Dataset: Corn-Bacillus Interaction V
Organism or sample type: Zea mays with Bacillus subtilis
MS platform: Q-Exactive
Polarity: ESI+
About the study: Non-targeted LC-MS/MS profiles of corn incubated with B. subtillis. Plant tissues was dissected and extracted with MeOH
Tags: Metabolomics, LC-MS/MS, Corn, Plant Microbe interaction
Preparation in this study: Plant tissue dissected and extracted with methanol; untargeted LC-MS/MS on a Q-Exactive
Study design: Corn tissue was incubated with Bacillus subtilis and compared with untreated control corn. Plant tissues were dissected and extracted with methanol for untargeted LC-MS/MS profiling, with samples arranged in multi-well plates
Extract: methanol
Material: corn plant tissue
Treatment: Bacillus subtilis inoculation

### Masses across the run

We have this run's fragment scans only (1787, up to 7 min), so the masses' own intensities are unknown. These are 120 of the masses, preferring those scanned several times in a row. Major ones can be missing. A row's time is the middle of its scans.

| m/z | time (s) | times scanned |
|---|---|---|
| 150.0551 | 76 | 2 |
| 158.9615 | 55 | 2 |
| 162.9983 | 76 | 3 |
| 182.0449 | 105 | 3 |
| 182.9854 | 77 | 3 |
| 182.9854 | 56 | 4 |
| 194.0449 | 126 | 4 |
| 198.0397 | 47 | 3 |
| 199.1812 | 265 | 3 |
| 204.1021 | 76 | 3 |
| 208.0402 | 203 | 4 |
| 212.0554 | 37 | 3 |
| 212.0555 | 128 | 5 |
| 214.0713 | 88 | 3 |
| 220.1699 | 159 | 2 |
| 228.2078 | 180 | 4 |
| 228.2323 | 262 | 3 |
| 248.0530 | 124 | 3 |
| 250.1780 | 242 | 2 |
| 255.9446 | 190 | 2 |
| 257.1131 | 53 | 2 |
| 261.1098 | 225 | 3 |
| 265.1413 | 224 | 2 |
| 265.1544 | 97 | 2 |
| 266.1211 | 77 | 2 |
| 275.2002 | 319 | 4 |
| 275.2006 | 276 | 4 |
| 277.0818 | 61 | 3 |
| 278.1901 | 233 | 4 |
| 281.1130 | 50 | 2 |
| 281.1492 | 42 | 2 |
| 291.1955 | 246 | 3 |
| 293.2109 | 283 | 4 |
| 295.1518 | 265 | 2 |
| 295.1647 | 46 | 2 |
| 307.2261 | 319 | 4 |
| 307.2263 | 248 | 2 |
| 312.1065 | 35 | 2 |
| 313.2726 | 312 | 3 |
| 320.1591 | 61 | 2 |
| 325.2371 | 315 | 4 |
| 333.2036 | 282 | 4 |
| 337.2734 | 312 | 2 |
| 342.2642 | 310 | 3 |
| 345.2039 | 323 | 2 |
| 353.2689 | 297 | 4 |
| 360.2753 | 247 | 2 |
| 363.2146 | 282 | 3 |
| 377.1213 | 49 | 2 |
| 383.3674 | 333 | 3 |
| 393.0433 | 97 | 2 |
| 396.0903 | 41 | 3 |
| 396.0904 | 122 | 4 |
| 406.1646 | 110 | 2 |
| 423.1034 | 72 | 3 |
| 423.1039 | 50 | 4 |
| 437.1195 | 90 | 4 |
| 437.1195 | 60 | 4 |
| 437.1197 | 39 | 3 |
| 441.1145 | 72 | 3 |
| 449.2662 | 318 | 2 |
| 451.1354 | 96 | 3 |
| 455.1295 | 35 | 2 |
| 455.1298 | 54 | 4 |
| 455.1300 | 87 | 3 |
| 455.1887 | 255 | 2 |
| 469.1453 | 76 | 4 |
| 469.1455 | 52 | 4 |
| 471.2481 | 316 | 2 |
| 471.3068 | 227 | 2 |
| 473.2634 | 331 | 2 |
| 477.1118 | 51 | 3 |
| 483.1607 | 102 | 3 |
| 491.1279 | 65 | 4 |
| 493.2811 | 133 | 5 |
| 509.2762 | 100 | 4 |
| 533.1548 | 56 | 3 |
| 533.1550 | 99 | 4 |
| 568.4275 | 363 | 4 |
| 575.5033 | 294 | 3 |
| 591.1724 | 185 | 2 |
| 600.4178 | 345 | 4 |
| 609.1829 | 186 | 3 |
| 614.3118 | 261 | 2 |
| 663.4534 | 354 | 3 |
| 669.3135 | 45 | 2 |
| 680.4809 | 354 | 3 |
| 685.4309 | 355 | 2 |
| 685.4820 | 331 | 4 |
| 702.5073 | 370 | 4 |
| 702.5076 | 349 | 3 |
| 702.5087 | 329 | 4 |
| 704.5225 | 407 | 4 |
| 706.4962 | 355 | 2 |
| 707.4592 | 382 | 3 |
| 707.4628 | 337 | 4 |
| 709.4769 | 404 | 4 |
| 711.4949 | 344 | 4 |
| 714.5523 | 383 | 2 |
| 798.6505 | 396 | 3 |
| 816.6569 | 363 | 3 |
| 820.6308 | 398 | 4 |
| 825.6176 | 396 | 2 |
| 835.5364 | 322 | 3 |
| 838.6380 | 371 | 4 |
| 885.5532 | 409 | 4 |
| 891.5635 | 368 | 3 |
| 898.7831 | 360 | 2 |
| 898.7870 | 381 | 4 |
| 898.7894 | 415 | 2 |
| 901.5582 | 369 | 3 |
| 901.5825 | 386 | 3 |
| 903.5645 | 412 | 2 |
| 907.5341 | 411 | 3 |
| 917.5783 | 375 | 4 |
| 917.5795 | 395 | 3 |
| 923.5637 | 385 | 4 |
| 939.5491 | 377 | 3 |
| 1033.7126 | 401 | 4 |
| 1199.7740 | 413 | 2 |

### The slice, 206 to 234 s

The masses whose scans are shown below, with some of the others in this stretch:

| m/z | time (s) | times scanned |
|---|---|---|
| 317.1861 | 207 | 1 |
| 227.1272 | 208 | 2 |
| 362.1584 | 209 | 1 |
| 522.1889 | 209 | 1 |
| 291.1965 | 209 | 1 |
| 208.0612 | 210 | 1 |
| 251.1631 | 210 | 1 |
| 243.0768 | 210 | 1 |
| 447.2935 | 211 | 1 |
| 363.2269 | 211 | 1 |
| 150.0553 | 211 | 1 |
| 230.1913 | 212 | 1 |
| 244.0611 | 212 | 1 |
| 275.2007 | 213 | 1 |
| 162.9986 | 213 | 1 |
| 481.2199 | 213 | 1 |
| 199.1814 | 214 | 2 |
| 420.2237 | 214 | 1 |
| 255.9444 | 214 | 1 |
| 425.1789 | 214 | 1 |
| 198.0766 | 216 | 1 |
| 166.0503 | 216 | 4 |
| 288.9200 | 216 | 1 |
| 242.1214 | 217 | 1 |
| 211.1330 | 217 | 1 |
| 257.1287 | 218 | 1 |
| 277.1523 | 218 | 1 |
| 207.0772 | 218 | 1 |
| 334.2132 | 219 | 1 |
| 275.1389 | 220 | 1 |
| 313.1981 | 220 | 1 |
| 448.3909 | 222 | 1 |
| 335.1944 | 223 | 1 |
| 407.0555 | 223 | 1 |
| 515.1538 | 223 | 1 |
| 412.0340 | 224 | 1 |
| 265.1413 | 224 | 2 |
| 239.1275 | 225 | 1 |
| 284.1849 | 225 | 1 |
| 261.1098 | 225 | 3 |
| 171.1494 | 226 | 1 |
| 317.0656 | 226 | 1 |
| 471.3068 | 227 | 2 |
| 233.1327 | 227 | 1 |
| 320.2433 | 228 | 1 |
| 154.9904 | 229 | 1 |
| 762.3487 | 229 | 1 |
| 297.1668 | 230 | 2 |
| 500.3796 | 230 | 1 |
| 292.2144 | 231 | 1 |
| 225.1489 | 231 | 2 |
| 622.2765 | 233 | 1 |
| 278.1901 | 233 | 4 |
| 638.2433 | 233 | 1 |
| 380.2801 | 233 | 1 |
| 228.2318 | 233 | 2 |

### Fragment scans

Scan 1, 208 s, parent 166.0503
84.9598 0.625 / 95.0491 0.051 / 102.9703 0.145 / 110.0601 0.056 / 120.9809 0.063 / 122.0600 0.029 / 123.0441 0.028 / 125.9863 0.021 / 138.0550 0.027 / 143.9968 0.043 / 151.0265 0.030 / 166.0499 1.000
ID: Ion formula probably C8H8NO3+. Possibly formed in the source.

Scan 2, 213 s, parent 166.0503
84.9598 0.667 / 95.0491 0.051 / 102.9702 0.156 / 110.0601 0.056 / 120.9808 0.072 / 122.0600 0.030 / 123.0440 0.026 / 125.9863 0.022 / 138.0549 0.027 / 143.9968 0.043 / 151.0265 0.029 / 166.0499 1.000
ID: Probably not a sample metabolite as such: calcium adduct ion, CaC2H12N3O3+.

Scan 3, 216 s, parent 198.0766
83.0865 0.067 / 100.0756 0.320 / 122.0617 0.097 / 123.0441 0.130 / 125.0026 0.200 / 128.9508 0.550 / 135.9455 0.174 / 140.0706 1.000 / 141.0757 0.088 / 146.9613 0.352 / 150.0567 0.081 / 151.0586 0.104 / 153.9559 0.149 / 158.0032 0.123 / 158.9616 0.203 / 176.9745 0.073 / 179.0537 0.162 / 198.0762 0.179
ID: Losses from the precursor: C2H5NO2 to 123.0441. Small ions: 123.0441 C7H7O2+. Formula: undetermined. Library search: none.

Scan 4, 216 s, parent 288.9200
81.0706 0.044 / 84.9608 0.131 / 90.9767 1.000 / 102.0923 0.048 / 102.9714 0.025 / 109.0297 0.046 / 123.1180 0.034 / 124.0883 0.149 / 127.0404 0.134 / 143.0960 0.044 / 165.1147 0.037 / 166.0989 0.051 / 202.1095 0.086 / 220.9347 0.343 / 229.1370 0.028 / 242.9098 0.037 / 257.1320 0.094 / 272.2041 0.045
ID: Likely inorganic or metal-containing ion.

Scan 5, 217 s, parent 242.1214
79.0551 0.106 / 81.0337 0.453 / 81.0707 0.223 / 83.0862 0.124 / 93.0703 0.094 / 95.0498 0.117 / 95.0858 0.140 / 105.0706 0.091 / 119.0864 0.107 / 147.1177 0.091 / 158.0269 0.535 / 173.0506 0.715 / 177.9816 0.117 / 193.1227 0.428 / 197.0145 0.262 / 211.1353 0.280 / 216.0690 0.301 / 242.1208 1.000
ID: Formula candidates: C12H20NO2S+ 0.70. If right, neutral C12H19NO2S, [M+H]+. If C12H20NO2S+: fragment formulas: 193.1227 C12H17O2+, 158.0269 C6H8NO2S+, 147.1177 C11H15+, 119.0864 C9H11+, 105.0706 C8H9+, 95.0858 C7H11+, 95.0498 C6H7O+, 93.0703 C7H9+, 83.0862 C6H11+, 81.0707 C6H9+, 81.0337 C5H5O+, 79.0551 C6H7+. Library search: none.

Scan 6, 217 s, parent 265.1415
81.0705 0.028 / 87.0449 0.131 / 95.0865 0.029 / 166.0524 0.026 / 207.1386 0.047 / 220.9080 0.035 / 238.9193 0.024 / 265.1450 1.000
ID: Small ions: 87.0449 C4H7O2+, 81.0705 C6H9+. Formula: undetermined. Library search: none.

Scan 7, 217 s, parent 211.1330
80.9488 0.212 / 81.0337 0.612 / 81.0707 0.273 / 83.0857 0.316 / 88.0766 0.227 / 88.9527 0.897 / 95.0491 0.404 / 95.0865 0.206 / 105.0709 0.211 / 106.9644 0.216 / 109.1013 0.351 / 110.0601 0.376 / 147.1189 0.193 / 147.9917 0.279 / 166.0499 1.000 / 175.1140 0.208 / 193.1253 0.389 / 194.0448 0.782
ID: The ion is C12H19O3+. A better scan would help confirm this. Some main peaks are unassigned, so the spectrum may be mixed.

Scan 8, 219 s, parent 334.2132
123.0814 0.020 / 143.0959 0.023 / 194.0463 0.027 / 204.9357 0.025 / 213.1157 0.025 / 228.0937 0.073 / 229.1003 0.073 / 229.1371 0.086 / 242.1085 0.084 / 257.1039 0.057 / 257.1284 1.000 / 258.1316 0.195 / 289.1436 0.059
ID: Ion formula probably C18H28N3O3+.
Peak formulas, by exact mass: 257.1284 C15H17N2O2+

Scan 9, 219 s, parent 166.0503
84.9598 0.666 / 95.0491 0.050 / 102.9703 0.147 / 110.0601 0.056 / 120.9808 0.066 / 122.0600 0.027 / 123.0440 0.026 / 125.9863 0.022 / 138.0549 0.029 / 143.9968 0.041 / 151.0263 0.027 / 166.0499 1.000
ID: Probably not a sample metabolite as such: calcium adduct ion, CaC2H12N3O3+.

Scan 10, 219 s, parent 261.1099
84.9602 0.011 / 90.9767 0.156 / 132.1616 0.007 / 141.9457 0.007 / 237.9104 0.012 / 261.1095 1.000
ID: Ion formula probably C13H18NaO4+. Another ion of the same compound would help confirm this.

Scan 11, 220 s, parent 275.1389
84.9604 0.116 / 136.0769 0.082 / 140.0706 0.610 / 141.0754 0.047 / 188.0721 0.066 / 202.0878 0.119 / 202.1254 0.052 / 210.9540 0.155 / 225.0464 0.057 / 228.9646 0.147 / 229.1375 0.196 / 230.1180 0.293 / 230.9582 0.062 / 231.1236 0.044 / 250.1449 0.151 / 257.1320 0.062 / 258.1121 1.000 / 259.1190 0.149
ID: The ion is C15H19N2O3+. A better scan would help confirm this.
Peak formulas, by exact mass: 140.0706 C7H10NO2+ | 230.1180 C14H16NO2+ | 258.1121 C15H16NO3+ | 259.1190 C15H17NO3+•

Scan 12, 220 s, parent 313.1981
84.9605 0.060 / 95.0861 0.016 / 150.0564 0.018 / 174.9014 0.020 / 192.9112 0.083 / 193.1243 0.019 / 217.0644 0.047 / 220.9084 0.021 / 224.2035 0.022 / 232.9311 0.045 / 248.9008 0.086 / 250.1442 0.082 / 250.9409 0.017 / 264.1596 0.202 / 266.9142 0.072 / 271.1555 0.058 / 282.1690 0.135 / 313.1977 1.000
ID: Small ions: 95.0861 C7H11+. Formula: undetermined. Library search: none.

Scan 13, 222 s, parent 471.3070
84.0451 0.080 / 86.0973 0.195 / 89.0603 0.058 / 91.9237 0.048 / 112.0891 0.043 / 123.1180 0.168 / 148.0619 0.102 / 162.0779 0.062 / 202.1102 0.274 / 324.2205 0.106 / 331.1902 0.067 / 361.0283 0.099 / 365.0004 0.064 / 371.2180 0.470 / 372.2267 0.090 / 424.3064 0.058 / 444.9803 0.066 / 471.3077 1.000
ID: Ion formula probably C24H43N2O7+. A better scan would help confirm this.
Peak formulas, by exact mass: 84.0451 C4H6NO+ | 86.0973 C5H12N+ | 162.0779 C9H10N2O+• | 202.1102 C12H14N2O+• | 324.2205 C21H28N2O+• | 371.2180 C18H31N2O6+ | 372.2267 C18H32N2O6+• | 471.3077 C24H43N2O7+ (precursor)

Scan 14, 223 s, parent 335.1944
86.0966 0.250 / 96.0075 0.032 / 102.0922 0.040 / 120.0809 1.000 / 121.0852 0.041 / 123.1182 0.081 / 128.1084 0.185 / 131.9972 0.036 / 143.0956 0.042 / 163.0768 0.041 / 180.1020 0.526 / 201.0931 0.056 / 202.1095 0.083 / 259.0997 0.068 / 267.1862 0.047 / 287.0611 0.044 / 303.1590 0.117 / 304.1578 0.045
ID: Tentatively COC(=O)C(Cc1ccccc1)NC(=O)C(CC(C)C)NC(C)=O or a related isomer (C18H26N2O4, [M+H]+). Likely class: Carboxylic acids and derivatives.
Peak formulas, by exact mass: 86.0966 C5H12N+ | 120.0809 C8H10N+ | 180.1020 C10H14NO2+

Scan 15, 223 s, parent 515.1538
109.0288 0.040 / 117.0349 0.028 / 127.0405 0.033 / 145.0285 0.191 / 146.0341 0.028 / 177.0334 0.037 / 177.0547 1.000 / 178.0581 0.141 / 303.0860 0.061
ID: C26H27O11+; most likely C26H26O11 as [M+H]+. No structure assigned. Likely class: Cinnamic acids and derivatives.
Possible structures for C26H28O12 [M+H-H2O]+ (probability): COc1cc(C=CC(=O)OC2C(O)C(O)C(O)C(OC(=O)C=Cc3ccc(O)c(OC)c3)C2O)ccc1O, p=9% | COc1cc(C=CC(=O)OC2C(O)C(O)C(OC(=O)C=Cc3ccc(O)c(OC)c3)C(O)C2O)ccc1O, p=6% | not listed, p=85%
Peak formulas, by exact mass: 109.0288 C6H5O2+ | 145.0285 C9H5O2+ | 177.0547 C10H9O3+ | 303.0860 C16H15O6+

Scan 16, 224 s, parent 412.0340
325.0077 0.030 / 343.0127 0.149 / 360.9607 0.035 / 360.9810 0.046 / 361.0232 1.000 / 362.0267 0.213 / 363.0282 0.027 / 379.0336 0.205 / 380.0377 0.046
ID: Formula candidates: C16H14NO10S+ 0.36. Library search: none.

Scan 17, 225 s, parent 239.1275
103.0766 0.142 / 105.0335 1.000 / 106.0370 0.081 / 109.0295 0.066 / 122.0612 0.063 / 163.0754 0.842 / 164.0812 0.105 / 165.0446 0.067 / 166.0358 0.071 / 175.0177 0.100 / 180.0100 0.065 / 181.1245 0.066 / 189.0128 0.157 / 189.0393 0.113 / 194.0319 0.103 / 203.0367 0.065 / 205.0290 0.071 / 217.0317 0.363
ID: C13H19O4+; most likely C13H18O4 as [M+H]+. No structure assigned. Likely class: Benzene and substituted derivatives.
Peak formulas, by exact mass: 105.0335 C7H5O+ | 163.0754 C10H11O2+

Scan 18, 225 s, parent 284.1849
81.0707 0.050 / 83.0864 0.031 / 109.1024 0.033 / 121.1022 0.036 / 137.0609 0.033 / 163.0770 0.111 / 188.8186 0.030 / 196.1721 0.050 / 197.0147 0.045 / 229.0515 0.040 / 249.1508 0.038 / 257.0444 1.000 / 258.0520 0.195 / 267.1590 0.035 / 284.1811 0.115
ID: The ion is C15H26NO4+. A better scan would help confirm this. Some main peaks are unassigned, so the spectrum may be mixed.

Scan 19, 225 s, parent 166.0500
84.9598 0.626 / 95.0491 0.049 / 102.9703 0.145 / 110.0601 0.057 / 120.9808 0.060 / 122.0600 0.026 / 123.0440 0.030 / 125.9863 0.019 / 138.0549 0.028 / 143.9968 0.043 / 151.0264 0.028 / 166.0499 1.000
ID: Probably not a sample metabolite as such: calcium adduct ion, CaC2H12N3O3+.

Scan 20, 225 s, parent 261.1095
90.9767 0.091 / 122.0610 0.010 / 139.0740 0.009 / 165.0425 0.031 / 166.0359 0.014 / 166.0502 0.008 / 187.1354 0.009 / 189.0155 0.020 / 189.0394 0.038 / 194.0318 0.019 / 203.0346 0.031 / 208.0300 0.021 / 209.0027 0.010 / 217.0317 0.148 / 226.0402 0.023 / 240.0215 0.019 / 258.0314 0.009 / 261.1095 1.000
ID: Appears at about the same time as scan 17, and the two masses fit one molecule, C13H18O4, as [M+H]+ there and [M+Na]+ here. That would make the ion C13H18NaO4+.

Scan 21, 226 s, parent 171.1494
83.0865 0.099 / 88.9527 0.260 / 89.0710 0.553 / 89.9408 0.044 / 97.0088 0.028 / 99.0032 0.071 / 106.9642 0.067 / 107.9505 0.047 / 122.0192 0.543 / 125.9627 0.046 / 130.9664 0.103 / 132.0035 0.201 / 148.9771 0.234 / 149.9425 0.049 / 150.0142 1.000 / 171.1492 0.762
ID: Ion formula probably C9H19N2O+. The call may need more than this one scan. Some main peaks are unassigned, so the spectrum may be mixed.

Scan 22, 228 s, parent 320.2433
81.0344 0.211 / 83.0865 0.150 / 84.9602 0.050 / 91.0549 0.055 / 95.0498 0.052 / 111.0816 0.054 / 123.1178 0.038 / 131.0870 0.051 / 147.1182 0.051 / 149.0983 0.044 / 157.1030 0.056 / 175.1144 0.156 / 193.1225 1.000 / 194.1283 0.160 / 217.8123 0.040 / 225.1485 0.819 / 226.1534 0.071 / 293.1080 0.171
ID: Small ions: 95.0498 C6H7O+, 91.0549 C7H7+. Formula: undetermined. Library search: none.

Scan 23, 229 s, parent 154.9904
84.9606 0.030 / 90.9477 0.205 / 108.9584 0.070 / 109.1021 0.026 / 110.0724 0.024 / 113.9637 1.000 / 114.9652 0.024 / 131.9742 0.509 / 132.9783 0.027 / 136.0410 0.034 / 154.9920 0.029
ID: Likely inorganic or metal-containing ion.

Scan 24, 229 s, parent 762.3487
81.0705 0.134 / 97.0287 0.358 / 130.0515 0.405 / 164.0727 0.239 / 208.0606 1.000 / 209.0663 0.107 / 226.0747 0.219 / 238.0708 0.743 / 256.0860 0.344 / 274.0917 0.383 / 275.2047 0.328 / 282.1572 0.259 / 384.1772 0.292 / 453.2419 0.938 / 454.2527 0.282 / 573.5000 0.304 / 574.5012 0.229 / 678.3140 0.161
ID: Small ions: 97.0287 C5H5O2+, 81.0705 C6H9+. Formula: undetermined. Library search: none.

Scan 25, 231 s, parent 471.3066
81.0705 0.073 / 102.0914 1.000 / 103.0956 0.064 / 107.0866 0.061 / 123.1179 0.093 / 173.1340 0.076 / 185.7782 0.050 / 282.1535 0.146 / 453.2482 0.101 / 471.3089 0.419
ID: C24H43N2O7+; most likely C24H42N2O7 as [M+H]+. No structure assigned. A better scan would help confirm this.
Peak formulas, by exact mass: 81.0705 C6H9+ | 102.0914 C5H12NO+ | 282.1535 C11H24NO7+ | 471.3089 C24H43N2O7+ (precursor)

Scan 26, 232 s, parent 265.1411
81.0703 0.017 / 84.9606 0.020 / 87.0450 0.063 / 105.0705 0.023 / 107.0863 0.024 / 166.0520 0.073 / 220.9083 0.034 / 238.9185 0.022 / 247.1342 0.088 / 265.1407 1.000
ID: Ion formula probably C13H22NaO4+. A better scan would help confirm this.

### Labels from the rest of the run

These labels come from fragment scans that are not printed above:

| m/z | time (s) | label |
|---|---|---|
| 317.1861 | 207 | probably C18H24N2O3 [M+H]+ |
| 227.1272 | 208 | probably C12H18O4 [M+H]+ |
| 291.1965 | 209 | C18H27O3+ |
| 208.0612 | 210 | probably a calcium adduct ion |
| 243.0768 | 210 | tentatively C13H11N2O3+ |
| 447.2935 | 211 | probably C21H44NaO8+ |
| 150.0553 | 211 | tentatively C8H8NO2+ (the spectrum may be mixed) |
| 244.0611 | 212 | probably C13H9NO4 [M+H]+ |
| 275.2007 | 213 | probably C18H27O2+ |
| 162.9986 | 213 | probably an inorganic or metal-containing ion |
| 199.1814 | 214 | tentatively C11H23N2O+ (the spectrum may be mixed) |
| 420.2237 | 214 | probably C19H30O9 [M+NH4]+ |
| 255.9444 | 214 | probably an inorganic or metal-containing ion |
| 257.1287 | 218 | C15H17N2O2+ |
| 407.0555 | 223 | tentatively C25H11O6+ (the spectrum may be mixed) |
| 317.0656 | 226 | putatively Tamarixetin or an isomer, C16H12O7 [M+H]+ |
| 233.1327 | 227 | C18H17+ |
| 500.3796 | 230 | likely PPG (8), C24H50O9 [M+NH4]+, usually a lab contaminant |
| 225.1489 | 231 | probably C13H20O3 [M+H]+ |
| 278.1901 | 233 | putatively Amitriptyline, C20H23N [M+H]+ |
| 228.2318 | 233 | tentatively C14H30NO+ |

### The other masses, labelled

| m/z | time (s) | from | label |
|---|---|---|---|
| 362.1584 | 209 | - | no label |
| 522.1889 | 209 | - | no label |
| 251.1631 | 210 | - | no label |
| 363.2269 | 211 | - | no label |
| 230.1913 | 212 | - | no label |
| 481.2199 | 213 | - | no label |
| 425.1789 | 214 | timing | probably [M+Na]+ of the molecule that gives 420.2237 (C19H30O9) |
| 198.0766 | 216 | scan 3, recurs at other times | no label (perhaps background, or a peak's tail) |
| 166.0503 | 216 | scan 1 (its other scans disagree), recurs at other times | tentatively C8H8NO3+ (perhaps background, or a peak's tail) |
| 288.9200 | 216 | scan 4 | probably an inorganic or metal-containing ion |
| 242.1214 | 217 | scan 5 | no label |
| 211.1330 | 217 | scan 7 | probably C12H19O3+ (the spectrum may be mixed) |
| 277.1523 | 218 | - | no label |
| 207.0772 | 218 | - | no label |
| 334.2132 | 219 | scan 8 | tentatively C18H28N3O3+ |
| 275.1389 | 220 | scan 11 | probably C15H19N2O3+ |
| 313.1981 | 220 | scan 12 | no label |
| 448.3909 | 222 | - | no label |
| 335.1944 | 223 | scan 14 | tentatively COC(=O)C(Cc1ccccc1)NC(=O)C(CC(C)C)NC(C)=O or an isomer, C18H26N2O4 [M+H]+ |
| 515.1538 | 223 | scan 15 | probably C26H26O11 [M+H]+ |
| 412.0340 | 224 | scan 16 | no label |
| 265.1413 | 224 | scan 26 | tentatively C13H22NaO4+ |
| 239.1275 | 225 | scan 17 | probably C13H18O4 [M+H]+ |
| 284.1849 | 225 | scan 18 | probably C15H26NO4+ (the spectrum may be mixed) |
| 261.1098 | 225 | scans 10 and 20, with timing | probably [M+Na]+ of the molecule that gives 239.1275 (C13H18O4) |
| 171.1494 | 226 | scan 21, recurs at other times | tentatively C9H19N2O+ (the spectrum may be mixed) (perhaps background, or a peak's tail) |
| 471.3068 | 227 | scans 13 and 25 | probably C24H42N2O7 [M+H]+ |
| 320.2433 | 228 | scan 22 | no label |
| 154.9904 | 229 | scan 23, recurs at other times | probably an inorganic or metal-containing ion (perhaps background, or a peak's tail) |
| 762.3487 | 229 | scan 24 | no label |
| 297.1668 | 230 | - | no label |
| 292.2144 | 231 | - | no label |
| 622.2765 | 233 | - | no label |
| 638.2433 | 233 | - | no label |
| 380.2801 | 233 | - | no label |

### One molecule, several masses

- At 214 s, 2 masses probably come from one molecule, C19H30O9: 420.2237 [M+NH4]+ and 425.1789 [M+Na]+.
- At 225 s, 2 masses probably come from one molecule, C13H18O4: 239.1275 [M+H]+ and 261.1098 [M+Na]+.